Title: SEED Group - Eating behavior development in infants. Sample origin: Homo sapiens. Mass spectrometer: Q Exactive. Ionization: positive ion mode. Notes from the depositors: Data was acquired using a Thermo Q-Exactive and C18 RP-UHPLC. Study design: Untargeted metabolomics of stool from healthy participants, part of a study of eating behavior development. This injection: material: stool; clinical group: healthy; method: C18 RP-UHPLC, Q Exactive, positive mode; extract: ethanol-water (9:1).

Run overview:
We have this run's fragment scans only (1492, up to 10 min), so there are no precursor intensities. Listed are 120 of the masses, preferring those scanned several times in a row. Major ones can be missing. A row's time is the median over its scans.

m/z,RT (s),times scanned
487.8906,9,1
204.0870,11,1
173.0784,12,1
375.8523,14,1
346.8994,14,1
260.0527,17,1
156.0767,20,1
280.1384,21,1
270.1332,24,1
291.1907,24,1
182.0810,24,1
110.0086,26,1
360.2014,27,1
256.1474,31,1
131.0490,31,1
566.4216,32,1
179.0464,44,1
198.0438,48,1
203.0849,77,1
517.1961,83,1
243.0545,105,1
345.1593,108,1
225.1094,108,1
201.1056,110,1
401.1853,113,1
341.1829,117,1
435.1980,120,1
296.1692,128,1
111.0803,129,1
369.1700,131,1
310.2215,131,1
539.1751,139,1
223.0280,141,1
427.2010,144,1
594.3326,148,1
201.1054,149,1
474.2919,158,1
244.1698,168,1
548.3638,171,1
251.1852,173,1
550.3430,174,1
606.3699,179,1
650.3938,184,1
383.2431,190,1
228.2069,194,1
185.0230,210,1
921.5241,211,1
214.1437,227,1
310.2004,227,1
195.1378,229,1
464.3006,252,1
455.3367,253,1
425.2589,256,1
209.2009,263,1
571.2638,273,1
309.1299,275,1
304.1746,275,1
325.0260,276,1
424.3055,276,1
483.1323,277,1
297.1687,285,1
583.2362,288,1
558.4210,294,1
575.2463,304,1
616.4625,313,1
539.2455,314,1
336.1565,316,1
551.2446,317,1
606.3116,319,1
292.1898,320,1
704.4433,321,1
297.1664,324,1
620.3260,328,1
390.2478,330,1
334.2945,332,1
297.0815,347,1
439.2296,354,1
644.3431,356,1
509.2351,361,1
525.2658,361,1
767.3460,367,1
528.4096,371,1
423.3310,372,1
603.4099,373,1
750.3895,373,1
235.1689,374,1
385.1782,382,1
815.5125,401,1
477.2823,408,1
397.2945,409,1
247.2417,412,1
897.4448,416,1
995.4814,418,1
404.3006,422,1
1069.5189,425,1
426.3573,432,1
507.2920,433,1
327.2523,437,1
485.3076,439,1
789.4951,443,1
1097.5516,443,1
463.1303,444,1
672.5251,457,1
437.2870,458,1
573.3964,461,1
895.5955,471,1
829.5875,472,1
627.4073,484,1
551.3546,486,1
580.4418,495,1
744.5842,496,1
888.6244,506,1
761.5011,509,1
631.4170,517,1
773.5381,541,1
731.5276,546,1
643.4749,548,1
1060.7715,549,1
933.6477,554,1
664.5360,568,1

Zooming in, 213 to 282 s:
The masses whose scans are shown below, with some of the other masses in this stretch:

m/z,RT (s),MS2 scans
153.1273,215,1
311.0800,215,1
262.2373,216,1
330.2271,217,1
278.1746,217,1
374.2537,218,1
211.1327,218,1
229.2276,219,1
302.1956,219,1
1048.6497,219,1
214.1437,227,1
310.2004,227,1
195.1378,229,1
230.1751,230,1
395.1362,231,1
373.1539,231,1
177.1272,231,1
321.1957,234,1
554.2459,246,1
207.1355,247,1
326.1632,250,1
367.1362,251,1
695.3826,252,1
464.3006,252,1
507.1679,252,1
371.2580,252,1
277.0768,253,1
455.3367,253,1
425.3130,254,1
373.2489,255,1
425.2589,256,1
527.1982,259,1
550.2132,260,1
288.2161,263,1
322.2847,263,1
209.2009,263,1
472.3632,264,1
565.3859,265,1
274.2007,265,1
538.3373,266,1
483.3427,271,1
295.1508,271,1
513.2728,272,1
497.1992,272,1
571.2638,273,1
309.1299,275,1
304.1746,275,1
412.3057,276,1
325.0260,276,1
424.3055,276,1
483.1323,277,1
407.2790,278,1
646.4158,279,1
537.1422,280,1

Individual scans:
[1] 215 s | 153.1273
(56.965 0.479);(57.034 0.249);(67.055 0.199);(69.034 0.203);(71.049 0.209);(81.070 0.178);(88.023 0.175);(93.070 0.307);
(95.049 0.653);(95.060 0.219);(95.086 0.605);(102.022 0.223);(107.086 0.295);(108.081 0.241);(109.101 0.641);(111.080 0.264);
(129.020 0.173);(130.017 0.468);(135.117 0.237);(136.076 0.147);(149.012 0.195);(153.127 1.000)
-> Ion formula C10H17O+; adduct and structure open. (p = 1.00).
Assigned peaks:
- m/z 57.034 C3H5O+ (loss of C7H12)
- m/z 67.055 C5H7+ (loss of C5H10O)
- m/z 69.034 C4H5O+ (loss of C6H12)
- m/z 71.049 C4H7O+ (loss of C6H10)
- m/z 81.070 C6H9+ (loss of C4H8O)
- m/z 93.070 C7H9+ (loss of C3H8O)
- m/z 95.049 C6H7O+ (loss of C4H10)
- m/z 95.086 C7H11+ (loss of C3H6O)
- m/z 107.086 C8H11+ (loss of C2H6O)
- m/z 109.101 C8H13+ (loss of C2H4O)
- m/z 111.080 C7H11O+ (loss of C3H6)
- m/z 135.117 C10H15+ (loss of H2O)
- m/z 153.127 C10H17O+ (precursor)

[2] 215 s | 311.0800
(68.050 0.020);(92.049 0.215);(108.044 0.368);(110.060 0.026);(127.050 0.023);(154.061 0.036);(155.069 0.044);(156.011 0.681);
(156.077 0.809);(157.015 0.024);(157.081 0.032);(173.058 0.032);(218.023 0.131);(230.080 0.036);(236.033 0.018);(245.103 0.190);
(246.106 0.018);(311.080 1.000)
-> [M+H]+, C12H14N4O4S, COc1cc(NS(=O)(=O)c2ccc(N)cc2)nc(OC)n1, Sulfadimethoxine [level 2] Alternative with the same formula: Sulfadoxine (COc1ncnc(NS(=O)(=O)c2ccc(N)cc2)c1OC).
Assigned peaks:
- m/z 92.049 C6H6N+
- m/z 108.044 C6H6NO+
- m/z 110.060 C6H8NO+
- m/z 127.050 C5H7N2O2+
- m/z 154.061 C6H8N3O2+
- m/z 156.011 C6H6NO2S+
- m/z 156.077 C6H10N3O2+
- m/z 218.023 C6H8N3O4S+ (loss of C6H7N)
- m/z 245.103 C12H13N4O2+ (loss of H2O2S)
- m/z 311.080 C12H15N4O4S+ (precursor)

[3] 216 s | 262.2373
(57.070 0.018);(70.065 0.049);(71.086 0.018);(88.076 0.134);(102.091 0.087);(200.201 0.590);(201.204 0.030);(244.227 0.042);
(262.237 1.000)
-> Ion formula C14H32NO3+; adduct and structure open. (p = 1.00). Likely class: Organonitrogen compounds.
Assigned peaks:
- m/z 70.065 C4H8N+
- m/z 88.076 C4H10NO+
- m/z 102.091 C5H12NO+
- m/z 200.201 C12H26NO+ (loss of C2H6O2)
- m/z 244.227 C14H30NO2+ (loss of H2O)
- m/z 262.237 C14H32NO3+ (precursor)

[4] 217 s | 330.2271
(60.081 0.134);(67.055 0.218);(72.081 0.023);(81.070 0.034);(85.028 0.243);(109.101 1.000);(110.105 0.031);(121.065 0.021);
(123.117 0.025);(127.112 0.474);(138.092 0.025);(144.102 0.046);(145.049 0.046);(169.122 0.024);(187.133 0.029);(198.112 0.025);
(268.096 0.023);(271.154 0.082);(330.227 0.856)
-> C17H32NO5+; most likely C17H31NO5 as [M+H]+. No structure assigned. (p = 0.90).
Assigned peaks:
- m/z 60.081 C3H10N+
- m/z 67.055 C5H7+
- m/z 85.028 C4H5O2+
- m/z 109.101 C8H13+
- m/z 127.112 C8H15O+
- m/z 144.102 C7H14NO2+
- m/z 145.049 C6H9O4+
- m/z 271.154 C14H23O5+ (loss of C3H9N)
- m/z 330.227 C17H32NO5+ (precursor)

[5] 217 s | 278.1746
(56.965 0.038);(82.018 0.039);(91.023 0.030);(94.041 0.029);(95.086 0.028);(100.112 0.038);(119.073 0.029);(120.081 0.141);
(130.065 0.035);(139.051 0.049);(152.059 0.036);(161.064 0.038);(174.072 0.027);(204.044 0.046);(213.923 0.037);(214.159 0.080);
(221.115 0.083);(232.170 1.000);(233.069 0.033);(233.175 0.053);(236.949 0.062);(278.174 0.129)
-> C16H24NO3+; most likely C16H23NO3 as [M+H]+. No structure assigned. (p = 0.93). Likely class: Carboxylic acids and derivatives.
Assigned peaks:
- m/z 120.081 C8H10N+
- m/z 214.159 C15H20N+ (loss of CH2O2 + H2O)
- m/z 232.170 C15H22NO+ (loss of CH2O2)
- m/z 278.174 C16H24NO3+ (precursor)
Possible structures for C16H23NO3 [M+H]+ (probability):
- CCCCCC(=O)CNC(Cc1ccccc1)C(=O)O (in silico), p=18%
- other, p=82%

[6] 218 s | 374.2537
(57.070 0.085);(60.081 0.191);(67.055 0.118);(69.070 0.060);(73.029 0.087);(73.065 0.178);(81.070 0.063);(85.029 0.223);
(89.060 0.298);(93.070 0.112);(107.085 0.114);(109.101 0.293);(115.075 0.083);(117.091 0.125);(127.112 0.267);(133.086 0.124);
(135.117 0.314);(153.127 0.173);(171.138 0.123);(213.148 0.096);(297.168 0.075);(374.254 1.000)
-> [M+H]+ of CAR 12:1;O2, C19H35NO6 (rule-based lipid annotation).
Assigned peaks:
- m/z 57.070 C4H9+
- m/z 60.081 C3H10N+
- m/z 67.055 C5H7+
- m/z 69.070 C5H9+
- m/z 73.029 C3H5O2+
- m/z 73.065 C4H9O+
- m/z 81.070 C6H9+
- m/z 85.029 C4H5O2+
- m/z 89.060 C4H9O2+
- m/z 93.070 C7H9+
- m/z 107.085 C8H11+
- m/z 109.101 C8H13+
- m/z 115.075 C6H11O2+
- m/z 117.091 C6H13O2+
- m/z 127.112 C8H15O+
- m/z 135.117 C10H15+
- m/z 153.127 C10H17O+
- m/z 171.138 C10H19O2+
- m/z 213.148 C12H21O3+
- m/z 374.254 C19H36NO6+ (precursor)

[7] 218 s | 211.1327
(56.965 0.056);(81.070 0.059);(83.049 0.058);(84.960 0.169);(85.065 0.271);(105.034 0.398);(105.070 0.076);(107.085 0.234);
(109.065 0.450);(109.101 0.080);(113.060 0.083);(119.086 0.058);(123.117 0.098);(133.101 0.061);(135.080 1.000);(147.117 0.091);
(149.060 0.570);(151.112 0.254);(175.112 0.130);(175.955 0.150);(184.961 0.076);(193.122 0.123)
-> Ion formula C12H19O3+; adduct and structure open. (p = 1.00).
Assigned peaks:
- m/z 81.070 C6H9+
- m/z 83.049 C5H7O+
- m/z 85.065 C5H9O+
- m/z 105.034 C7H5O+
- m/z 105.070 C8H9+
- m/z 107.085 C8H11+
- m/z 109.065 C7H9O+
- m/z 109.101 C8H13+
- m/z 113.060 C6H9O2+ (loss of C6H10O)
- m/z 119.086 C9H11+ (loss of C3H8O3)
- m/z 123.117 C9H15+ (loss of C3H4O3)
- m/z 135.080 C9H11O+ (loss of C3H8O2)
- m/z 147.117 C11H15+ (loss of CH2O2 + H2O)
- m/z 149.060 C9H9O2+
- m/z 151.112 C10H15O+ (loss of C2H4O2)
- m/z 175.112 C12H15O+ (loss of 2 H2O)
- m/z 193.122 C12H17O2+ (loss of H2O)

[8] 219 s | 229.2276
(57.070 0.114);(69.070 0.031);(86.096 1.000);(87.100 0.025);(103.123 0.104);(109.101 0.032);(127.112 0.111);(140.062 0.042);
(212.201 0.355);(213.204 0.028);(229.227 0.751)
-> [M+H]+ of C13H28N2O; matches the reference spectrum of CCCCCCCC(=O)NCCCCCN. A positional isomer or stereoisomer could give the same spectrum.
Assigned peaks:
- m/z 57.070 C4H9+ (piece *CCCC)
- m/z 69.070 C5H9+
- m/z 86.096 C5H12N+ (piece *CCCCCN)
- m/z 103.123 C5H15N2+ (piece *NCCCCCN)
- m/z 109.101 C8H13+
- m/z 127.112 C8H15O+ (piece *C(=O)CCCCCCC)
- m/z 212.201 C13H26NO+ (loss of NH3)
- m/z 229.227 C13H29N2O+ (precursor)

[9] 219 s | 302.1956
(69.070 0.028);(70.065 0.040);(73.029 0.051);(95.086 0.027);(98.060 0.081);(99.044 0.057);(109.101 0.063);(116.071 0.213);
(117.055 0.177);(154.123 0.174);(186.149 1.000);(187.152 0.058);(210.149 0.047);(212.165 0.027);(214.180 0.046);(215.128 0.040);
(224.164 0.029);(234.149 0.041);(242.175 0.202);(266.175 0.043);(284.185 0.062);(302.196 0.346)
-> C15H28NO5+; most likely C15H27NO5 as [M+H]+. No structure assigned. (p = 0.90).
Assigned peaks:
- m/z 70.065 C4H8N+
- m/z 73.029 C3H5O2+
- m/z 98.060 C5H8NO+
- m/z 99.044 C5H7O2+
- m/z 109.101 C8H13+
- m/z 116.071 C5H10NO2+
- m/z 117.055 C5H9O3+
- m/z 154.123 C9H16NO+
- m/z 186.149 C10H20NO2+
- m/z 210.149 C12H20NO2+ (loss of C3H8O3)
- m/z 214.180 C12H24NO2+ (loss of C3H4O3)
- m/z 234.149 C14H20NO2+
- m/z 242.175 C13H24NO3+ (loss of C2H4O2)
- m/z 266.175 C15H24NO3+ (loss of 2 H2O)
- m/z 284.185 C15H26NO4+ (loss of H2O)
- m/z 302.196 C15H28NO5+ (precursor)

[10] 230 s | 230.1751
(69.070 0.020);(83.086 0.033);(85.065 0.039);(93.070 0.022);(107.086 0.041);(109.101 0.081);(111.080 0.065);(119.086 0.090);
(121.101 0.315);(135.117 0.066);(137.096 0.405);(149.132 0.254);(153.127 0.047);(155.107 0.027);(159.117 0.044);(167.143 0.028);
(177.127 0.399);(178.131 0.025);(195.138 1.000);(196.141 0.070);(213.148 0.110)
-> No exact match. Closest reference: 2-((1S)-1-Hydroxypentyl)-4-methoxy-2,3-dihydropyran-6-one, CCCCC(O)C1CC(OC)=CC(=O)O1 ([M+NH4]+ 232.1543), shifted by -1.9793 (+CH2 -O). So [M+NH4]+ of C12H20O3. Treat the relationship as a lead only.
Assigned peaks:
- m/z 69.070 C5H9+
- m/z 83.086 C6H11+
- m/z 85.065 C5H9O+
- m/z 93.070 C7H9+
- m/z 107.086 C8H11+
- m/z 109.101 C8H13+
- m/z 111.080 C7H11O+
- m/z 119.086 C9H11+
- m/z 121.101 C9H13+
- m/z 135.117 C10H15+
- m/z 137.096 C9H13O+
- m/z 149.132 C11H17+
- m/z 153.127 C10H17O+ (loss of C2H7NO2)
- m/z 155.107 C9H15O2+ (loss of C3H9NO)
- m/z 167.143 C11H19O+ (loss of CH5NO2)
- m/z 177.127 C12H17O+ (loss of 2 H2O + NH3)
- m/z 195.138 C12H19O2+ (loss of H2O + NH3)
- m/z 213.148 C12H21O3+ (loss of NH3)

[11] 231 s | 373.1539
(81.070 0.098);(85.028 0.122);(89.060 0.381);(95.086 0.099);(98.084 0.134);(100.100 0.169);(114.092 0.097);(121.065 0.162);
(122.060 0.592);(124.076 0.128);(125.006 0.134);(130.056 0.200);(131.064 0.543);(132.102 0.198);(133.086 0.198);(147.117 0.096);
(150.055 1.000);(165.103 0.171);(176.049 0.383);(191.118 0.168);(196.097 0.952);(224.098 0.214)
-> Small ions: 165.103 C9H13N2O+, 147.117 C11H15+, 132.102 C6H14NO2+, 124.076 C7H10NO+, 122.060 C7H8NO+, 121.065 C8H9O+, 114.092 C6H12NO+, 95.086 C7H11+, 89.060 C4H9O2+, 85.028 C4H5O2+, 81.070 C6H9+. Ranked ion formulas (unconfirmed): C15H25N4O5S+ 0.30. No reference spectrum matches.

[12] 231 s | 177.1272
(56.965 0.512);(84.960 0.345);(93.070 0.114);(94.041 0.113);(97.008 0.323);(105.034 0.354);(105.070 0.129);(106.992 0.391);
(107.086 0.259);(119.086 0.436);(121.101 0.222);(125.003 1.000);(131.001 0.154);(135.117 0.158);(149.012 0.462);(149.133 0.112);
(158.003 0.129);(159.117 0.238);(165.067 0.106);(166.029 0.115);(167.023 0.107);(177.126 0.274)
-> Ion formula C12H17O+; adduct and structure open. Much of the strong signal is not assigned to this ion.

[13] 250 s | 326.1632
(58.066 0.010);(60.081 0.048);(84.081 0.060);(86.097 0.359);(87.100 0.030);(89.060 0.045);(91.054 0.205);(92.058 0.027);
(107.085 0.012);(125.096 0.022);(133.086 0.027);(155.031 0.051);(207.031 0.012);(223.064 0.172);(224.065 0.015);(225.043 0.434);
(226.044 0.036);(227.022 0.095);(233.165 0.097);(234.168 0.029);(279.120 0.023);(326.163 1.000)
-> Small ions: 125.096 C8H13O+, 91.054 C7H7+, 89.060 C4H9O2+, 86.097 C5H12N+, 84.081 C5H10N+, 60.081 C3H10N+. No confident formula. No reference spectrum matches.

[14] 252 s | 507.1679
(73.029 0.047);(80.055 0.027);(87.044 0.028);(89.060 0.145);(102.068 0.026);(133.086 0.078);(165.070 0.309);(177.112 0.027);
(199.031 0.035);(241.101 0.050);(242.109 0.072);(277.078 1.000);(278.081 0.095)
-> Ion formula C28H28ClN2O5+; adduct and structure open. (p = 0.95). Likely class: Triphenyl compounds.
Assigned peaks:
- m/z 73.029 C3H5O2+
- m/z 165.070 C13H9+
- m/z 241.101 C19H13+
- m/z 277.078 C19H14Cl+

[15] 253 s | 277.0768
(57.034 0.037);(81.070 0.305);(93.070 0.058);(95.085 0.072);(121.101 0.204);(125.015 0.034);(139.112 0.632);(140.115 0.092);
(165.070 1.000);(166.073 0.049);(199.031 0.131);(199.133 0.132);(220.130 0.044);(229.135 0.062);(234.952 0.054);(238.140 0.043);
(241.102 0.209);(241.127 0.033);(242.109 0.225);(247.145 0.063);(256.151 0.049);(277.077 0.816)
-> Precursor loses C6H6 to 199.031. No confident formula. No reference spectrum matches.

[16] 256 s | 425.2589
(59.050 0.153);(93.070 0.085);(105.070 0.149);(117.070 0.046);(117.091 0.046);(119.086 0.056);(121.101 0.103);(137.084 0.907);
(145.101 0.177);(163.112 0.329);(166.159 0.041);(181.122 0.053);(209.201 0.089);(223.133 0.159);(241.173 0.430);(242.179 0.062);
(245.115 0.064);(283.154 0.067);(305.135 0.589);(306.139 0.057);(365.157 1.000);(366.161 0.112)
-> Small ions: 163.112 C11H15O+, 145.101 C11H13+, 121.101 C9H13+, 119.086 C9H11+, 105.070 C8H9+, 93.070 C7H9+, 59.050 C3H7O+. No confident formula. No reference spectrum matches.

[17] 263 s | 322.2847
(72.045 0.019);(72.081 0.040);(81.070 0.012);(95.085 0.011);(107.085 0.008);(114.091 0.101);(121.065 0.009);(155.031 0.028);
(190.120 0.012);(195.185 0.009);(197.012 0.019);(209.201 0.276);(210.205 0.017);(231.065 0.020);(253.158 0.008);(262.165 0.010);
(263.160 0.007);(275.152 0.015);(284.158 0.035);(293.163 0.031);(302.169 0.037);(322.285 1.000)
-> Ion formula C19H36N3O+; adduct and structure open. (p = 0.97).
Assigned peaks:
- m/z 72.045 C3H6NO+
- m/z 72.081 C4H10N+
- m/z 81.070 C6H9+
- m/z 95.085 C7H11+
- m/z 114.091 C6H12NO+
- m/z 209.201 C13H25N2+
- m/z 322.285 C19H36N3O+ (precursor)

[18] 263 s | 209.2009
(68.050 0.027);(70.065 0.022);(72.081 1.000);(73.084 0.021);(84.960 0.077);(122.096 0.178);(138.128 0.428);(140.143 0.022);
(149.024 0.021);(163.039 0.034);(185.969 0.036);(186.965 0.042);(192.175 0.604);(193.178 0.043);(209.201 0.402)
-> Ion formula C13H25N2+; adduct and structure open. (p = 0.99).
Assigned peaks:
- m/z 72.081 C4H10N+
- m/z 122.096 C8H12N+ (loss of C5H13N)
- m/z 138.128 C9H16N+ (loss of C4H9N)
- m/z 192.175 C13H22N+ (loss of NH3)
- m/z 209.201 C13H25N2+ (precursor)

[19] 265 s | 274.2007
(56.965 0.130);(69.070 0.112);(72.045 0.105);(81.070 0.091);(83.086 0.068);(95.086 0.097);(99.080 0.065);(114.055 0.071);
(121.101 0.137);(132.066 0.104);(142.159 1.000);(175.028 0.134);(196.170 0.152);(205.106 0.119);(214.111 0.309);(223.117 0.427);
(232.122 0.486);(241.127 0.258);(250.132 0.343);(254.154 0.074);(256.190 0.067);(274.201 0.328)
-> Ion formula probably C14H28NO4+. Much of the strong signal is not assigned to this ion.

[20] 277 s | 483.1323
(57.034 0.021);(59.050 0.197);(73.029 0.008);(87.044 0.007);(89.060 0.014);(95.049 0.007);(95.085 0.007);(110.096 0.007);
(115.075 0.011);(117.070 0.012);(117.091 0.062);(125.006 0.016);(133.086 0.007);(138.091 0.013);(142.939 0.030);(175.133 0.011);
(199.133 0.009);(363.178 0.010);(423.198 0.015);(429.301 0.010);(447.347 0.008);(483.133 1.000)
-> Small ions: 138.091 C8H12NO+, 117.091 C6H13O2+, 117.070 C9H9+, 115.075 C6H11O2+, 89.060 C4H9O2+, 59.050 C3H7O+, 57.034 C3H5O+. Ranked ion formulas (unconfirmed): C22H27O10S+ 0.09. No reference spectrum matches.

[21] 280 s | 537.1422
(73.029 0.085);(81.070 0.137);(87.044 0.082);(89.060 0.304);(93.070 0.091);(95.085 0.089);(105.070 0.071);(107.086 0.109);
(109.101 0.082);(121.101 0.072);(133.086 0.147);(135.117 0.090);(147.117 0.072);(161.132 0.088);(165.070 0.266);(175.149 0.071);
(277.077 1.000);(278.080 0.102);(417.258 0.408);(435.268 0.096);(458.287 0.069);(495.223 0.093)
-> Small ions: 161.132 C12H17+, 147.117 C11H15+, 135.117 C10H15+, 121.101 C9H13+, 109.101 C8H13+, 107.086 C8H11+, 105.070 C8H9+, 95.085 C7H11+, 93.070 C7H9+, 89.060 C4H9O2+, 87.044 C4H7O2+, 81.070 C6H9+, 73.029 C3H5O2+. No confident formula. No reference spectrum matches.

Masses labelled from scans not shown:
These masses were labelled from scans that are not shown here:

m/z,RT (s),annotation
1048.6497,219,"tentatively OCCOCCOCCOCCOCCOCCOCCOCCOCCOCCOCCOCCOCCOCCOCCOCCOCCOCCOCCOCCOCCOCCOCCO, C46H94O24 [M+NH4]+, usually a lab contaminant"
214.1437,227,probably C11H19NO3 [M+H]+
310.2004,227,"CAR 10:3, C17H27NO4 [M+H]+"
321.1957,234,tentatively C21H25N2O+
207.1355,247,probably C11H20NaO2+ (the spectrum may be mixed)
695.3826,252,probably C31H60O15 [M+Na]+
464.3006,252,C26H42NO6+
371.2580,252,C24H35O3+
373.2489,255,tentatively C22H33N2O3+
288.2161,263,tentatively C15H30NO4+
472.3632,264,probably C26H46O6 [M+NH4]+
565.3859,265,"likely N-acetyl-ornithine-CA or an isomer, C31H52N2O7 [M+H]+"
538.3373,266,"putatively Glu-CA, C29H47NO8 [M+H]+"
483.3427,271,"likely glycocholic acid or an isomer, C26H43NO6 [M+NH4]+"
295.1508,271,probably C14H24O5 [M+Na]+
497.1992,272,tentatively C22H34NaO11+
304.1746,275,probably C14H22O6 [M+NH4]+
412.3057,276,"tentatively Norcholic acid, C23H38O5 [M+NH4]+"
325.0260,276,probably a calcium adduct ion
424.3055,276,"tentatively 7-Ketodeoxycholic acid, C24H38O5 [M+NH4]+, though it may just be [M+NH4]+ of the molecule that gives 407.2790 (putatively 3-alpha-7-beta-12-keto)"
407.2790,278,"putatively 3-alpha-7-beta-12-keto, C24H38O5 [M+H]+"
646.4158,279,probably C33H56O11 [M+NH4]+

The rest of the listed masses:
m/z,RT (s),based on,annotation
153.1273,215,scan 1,C10H17O+
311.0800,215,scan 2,"putatively Sulfadimethoxine or an isomer, C12H14N4O4S [M+H]+, often an added standard"
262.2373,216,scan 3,C14H32NO3+
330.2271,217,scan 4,probably C17H31NO5 [M+H]+
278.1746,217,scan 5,probably C16H23NO3 [M+H]+
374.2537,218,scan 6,"CAR 12:1;O2, C19H35NO6 [M+H]+"
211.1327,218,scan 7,C12H19O3+
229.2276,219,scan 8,"putatively CCCCCCCC(=O)NCCCCCN, C13H28N2O [M+H]+"
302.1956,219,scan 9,probably C15H27NO5 [M+H]+
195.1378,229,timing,probably [M+H-H2O]+ of the molecule that gives 230.1751 (C12H20O3)
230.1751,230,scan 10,probably C12H20O3 [M+NH4]+
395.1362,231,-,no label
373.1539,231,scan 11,no label
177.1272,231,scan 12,probably C12H17O+ (the spectrum may be mixed)
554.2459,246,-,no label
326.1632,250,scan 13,no label
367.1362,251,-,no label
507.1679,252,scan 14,C28H28ClN2O5+
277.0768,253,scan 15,no label
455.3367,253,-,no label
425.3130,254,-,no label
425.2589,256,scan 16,no label
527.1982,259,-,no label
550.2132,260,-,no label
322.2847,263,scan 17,C19H36N3O+
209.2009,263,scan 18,C13H25N2+
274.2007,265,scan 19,tentatively C14H28NO4+ (the spectrum may be mixed)
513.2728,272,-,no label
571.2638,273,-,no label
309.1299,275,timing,probably [M+Na]+ of the molecule that gives 304.1746 (C14H22O6)
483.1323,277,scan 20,no label
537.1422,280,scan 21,no label

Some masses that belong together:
- At 230 s, 2 masses probably come from one molecule, C12H20O3: 230.1751 [M+NH4]+ and 195.1378 [M+H-H2O]+.
- At 275 s, 2 masses probably come from one molecule, C14H22O6: 304.1746 [M+NH4]+ and 309.1299 [M+Na]+.